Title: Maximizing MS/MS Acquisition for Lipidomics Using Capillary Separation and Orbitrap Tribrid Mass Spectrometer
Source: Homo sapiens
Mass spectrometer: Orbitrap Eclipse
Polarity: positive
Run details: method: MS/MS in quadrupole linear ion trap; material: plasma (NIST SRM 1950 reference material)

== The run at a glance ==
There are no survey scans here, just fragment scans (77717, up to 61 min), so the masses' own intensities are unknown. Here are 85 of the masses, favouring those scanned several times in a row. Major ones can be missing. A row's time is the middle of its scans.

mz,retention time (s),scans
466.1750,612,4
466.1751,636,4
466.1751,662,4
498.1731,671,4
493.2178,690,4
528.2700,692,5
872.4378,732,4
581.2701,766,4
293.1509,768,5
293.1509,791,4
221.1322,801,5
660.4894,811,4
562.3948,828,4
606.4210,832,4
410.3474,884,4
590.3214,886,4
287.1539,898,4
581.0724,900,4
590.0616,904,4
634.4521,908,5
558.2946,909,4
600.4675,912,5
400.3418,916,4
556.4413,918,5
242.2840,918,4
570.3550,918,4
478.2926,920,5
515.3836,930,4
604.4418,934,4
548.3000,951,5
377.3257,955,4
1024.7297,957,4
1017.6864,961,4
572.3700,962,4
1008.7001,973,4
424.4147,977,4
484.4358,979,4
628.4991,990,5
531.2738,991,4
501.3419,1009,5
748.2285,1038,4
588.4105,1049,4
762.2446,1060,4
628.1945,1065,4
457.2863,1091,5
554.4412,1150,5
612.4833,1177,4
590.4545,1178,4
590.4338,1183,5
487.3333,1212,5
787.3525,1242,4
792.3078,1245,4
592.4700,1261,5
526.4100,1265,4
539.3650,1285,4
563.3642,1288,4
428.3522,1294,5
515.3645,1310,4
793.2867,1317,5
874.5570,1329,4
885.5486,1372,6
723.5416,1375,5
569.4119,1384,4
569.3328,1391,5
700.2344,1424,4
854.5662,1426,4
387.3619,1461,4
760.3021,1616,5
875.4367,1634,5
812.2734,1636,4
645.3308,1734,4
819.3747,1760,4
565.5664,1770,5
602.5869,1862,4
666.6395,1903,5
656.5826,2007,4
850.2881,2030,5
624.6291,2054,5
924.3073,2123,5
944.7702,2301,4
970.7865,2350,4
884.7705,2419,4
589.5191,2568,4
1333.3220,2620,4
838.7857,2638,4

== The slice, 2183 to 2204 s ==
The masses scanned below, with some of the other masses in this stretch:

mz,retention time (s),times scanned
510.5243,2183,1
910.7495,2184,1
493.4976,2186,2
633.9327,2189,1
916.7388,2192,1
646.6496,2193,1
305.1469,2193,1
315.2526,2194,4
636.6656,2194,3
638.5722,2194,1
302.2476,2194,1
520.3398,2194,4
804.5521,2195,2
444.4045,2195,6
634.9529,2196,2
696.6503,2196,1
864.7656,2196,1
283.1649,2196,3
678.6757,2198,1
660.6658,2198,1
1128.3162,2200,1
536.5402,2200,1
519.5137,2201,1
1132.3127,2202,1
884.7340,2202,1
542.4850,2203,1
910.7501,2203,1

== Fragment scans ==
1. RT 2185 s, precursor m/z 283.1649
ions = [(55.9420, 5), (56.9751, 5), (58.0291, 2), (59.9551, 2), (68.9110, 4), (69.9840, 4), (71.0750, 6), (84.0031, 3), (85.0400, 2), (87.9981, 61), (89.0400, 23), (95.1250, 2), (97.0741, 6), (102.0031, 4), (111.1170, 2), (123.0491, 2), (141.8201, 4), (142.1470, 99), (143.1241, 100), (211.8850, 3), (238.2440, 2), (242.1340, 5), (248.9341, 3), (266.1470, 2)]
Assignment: Tentative composition C14H23N2O4+. This scan alone may not settle the call. Some main peaks are unassigned, so the spectrum may be mixed.

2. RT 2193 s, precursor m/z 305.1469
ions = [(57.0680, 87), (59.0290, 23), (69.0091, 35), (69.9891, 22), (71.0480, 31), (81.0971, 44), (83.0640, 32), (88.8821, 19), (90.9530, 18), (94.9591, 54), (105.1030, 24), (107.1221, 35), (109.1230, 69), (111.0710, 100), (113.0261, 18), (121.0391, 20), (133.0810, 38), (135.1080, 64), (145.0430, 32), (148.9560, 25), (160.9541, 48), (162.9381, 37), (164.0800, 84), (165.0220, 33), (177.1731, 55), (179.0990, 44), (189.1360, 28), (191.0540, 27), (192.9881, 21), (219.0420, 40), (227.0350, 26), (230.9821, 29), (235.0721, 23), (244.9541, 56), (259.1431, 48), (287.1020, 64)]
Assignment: Tentative composition C14H22N2NaO4+. Another ion of the same compound would help confirm this. Some main peaks are unassigned, so the spectrum may be mixed.

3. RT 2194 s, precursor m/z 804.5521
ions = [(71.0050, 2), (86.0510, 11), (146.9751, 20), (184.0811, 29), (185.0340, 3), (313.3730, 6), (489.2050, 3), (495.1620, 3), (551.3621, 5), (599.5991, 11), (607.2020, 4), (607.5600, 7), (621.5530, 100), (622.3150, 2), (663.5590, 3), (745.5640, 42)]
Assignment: Composition C44H80NNaO8P+; not identified further. This scan alone may not settle the call.

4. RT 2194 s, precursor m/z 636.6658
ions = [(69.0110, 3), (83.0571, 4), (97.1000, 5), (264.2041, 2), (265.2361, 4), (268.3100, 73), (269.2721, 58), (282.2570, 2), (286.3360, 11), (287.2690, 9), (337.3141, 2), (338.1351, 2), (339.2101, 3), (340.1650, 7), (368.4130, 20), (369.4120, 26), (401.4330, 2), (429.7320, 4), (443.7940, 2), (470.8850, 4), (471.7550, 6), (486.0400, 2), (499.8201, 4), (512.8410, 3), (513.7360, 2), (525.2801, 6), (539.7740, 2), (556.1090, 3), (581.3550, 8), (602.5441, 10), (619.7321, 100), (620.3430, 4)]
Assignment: Tentative composition C42H86NO2+.

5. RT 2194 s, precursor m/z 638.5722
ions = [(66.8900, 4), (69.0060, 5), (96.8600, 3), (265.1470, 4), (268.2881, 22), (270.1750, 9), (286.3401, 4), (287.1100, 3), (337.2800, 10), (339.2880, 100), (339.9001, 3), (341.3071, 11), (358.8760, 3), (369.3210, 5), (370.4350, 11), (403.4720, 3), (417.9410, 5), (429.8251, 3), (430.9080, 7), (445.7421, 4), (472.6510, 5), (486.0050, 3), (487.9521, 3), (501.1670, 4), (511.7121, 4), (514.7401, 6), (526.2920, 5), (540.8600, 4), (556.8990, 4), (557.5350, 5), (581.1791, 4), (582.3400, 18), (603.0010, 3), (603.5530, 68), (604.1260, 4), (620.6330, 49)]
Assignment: Likely formula C39H72O5 ([M+NH4]+, ion C39H76NO5+).

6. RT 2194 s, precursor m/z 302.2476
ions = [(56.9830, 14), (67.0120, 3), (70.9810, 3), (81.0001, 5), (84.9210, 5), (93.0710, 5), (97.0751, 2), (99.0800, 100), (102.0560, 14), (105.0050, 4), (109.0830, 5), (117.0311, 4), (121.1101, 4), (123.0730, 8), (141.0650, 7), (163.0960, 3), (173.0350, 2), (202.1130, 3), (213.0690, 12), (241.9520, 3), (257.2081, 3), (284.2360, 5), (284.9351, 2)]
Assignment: Composition C20H32NO+; not identified further.
Assigned peaks:
- 99.0800 = C6H11O+
- 284.2360 = C20H30N+ loss of H2O

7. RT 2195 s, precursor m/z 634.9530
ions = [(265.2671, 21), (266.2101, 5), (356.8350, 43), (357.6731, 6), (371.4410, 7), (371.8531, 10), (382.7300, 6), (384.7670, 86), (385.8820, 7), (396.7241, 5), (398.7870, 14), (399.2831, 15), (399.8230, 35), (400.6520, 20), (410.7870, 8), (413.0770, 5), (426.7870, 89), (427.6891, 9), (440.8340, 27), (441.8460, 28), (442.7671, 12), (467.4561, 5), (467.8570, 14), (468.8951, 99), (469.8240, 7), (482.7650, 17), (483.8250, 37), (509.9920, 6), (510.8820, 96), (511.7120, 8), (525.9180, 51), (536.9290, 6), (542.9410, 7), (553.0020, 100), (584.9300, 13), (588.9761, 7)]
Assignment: Reads as inorganic or metal-containing ion.

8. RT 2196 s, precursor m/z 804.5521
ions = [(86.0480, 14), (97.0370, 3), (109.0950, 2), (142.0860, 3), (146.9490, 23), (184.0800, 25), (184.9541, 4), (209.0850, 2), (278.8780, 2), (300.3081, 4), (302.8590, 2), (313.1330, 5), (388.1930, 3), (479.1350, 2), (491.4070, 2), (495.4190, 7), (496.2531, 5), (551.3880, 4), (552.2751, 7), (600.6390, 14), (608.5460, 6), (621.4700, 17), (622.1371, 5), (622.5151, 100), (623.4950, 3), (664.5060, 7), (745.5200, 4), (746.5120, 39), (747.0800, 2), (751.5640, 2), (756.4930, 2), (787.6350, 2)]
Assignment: Composition C44H80NNaO8P+; not identified further. This scan alone may not settle the call.

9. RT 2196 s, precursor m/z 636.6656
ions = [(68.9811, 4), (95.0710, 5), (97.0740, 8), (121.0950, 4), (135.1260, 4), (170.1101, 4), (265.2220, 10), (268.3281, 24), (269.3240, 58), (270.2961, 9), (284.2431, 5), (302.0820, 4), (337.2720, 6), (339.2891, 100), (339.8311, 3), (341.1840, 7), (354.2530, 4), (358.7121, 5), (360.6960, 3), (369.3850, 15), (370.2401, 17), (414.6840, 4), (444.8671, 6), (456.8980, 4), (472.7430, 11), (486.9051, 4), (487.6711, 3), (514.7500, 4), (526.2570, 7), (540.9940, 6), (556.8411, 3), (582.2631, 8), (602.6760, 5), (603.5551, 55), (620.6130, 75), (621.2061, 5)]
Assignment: Composition C42H86NO2+; not identified further. This scan alone may not settle the call. Some main peaks are unassigned, so the spectrum may be mixed.

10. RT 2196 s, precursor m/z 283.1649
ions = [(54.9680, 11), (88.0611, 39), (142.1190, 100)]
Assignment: Tentative composition C14H23N2O4+. This scan alone may not settle the call. Some main peaks are unassigned, so the spectrum may be mixed.

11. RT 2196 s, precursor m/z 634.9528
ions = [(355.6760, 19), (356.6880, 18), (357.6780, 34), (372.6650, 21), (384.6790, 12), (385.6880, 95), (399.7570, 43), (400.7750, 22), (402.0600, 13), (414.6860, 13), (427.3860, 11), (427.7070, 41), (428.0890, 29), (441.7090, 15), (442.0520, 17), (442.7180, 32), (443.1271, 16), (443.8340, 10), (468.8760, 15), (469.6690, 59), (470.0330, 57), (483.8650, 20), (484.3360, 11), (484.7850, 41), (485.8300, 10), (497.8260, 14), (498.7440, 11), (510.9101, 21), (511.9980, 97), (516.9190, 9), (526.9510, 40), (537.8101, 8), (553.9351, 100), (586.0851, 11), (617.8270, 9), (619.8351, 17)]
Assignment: Reads as inorganic or metal-containing ion.

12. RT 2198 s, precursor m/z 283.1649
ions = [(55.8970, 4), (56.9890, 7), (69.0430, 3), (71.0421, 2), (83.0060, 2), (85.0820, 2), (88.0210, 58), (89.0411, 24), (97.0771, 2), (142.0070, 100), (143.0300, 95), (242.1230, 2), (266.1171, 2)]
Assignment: Tentative composition C14H23N2O4+. This scan alone may not settle the call. Some main peaks are unassigned, so the spectrum may be mixed.

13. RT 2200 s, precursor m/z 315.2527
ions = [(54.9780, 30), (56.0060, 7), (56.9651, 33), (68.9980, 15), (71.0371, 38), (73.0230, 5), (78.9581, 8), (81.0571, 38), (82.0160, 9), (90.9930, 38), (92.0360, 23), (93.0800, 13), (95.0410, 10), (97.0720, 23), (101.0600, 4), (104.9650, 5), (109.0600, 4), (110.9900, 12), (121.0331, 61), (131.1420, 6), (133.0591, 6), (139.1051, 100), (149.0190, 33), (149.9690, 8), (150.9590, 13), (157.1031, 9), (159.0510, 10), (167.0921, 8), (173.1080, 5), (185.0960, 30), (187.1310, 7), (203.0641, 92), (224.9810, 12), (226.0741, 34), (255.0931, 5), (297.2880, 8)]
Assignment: Composition C18H35O4+; not identified further. This scan alone may not settle the call. Some main peaks are unassigned, so the spectrum may be mixed.

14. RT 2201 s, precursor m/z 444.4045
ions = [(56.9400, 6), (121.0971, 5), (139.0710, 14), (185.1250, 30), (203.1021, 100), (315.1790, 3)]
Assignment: Composition C26H54NO4+; not identified further. This scan alone may not settle the call. Some main peaks are unassigned, so the spectrum may be mixed.

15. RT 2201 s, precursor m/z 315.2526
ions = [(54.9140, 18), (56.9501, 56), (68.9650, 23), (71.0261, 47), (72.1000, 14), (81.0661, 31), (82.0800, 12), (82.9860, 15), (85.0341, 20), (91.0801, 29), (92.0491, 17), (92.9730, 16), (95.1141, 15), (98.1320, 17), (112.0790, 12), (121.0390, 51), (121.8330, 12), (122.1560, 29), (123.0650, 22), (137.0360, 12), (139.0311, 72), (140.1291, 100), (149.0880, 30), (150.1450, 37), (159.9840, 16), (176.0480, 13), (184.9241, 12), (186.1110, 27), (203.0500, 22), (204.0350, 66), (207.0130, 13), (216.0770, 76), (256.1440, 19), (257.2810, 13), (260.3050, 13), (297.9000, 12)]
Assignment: Tentative composition C18H35O4+. This scan alone may not settle the call. Some main peaks are unassigned, so the spectrum may be mixed.

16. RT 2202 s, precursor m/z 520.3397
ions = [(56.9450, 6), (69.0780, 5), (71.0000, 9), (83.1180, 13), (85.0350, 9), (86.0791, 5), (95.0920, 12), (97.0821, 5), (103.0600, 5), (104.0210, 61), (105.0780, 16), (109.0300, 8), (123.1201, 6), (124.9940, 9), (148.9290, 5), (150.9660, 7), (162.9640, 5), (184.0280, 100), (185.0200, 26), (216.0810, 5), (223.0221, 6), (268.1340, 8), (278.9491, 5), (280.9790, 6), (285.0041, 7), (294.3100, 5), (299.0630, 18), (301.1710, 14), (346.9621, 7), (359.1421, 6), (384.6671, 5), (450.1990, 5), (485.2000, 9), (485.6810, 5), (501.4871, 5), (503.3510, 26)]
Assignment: Composition C26H51NO7P+; not identified further. This scan alone may not settle the call. Some main peaks are unassigned, so the spectrum may be mixed.

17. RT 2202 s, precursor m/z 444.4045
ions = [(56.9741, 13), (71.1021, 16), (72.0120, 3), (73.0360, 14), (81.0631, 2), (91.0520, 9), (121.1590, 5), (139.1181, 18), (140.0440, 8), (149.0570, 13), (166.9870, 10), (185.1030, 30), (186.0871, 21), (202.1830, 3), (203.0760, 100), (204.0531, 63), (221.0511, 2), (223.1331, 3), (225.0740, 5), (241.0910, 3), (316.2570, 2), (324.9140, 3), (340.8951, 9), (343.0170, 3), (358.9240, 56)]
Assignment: Tentative composition C26H54NO4+. This scan alone may not settle the call. Some main peaks are unassigned, so the spectrum may be mixed.

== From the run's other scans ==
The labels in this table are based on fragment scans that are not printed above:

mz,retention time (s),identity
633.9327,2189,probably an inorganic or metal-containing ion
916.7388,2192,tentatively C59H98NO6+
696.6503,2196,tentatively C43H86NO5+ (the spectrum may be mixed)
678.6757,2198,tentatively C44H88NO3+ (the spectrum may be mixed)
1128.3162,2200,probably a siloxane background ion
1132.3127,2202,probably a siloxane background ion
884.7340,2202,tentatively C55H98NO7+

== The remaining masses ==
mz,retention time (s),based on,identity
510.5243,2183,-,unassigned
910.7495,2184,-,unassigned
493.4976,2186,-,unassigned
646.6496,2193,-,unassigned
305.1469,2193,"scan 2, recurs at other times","tentatively C14H22N2NaO4+ (the spectrum may be mixed) (perhaps background, or a peak's tail)"
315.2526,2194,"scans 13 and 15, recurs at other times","probably C18H35O4+ (the spectrum may be mixed) (perhaps background, or a peak's tail)"
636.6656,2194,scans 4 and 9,tentatively C42H86NO2+
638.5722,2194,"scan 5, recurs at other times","probably C39H72O5 [M+NH4]+ (perhaps background, or a peak's tail)"
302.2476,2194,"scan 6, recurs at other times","C20H32NO+ (perhaps background, or a peak's tail)"
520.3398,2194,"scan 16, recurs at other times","probably C26H51NO7P+ (the spectrum may be mixed) (perhaps background, or a peak's tail)"
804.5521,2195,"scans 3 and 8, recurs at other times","probably C44H80NNaO8P+ (perhaps background, or a peak's tail)"
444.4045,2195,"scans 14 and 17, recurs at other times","probably C26H54NO4+ (the spectrum may be mixed) (perhaps background, or a peak's tail)"
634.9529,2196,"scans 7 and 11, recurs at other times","probably an inorganic or metal-containing ion (perhaps background, or a peak's tail)"
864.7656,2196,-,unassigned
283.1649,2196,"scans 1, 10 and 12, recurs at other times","tentatively C14H23N2O4+ (the spectrum may be mixed) (perhaps background, or a peak's tail)"
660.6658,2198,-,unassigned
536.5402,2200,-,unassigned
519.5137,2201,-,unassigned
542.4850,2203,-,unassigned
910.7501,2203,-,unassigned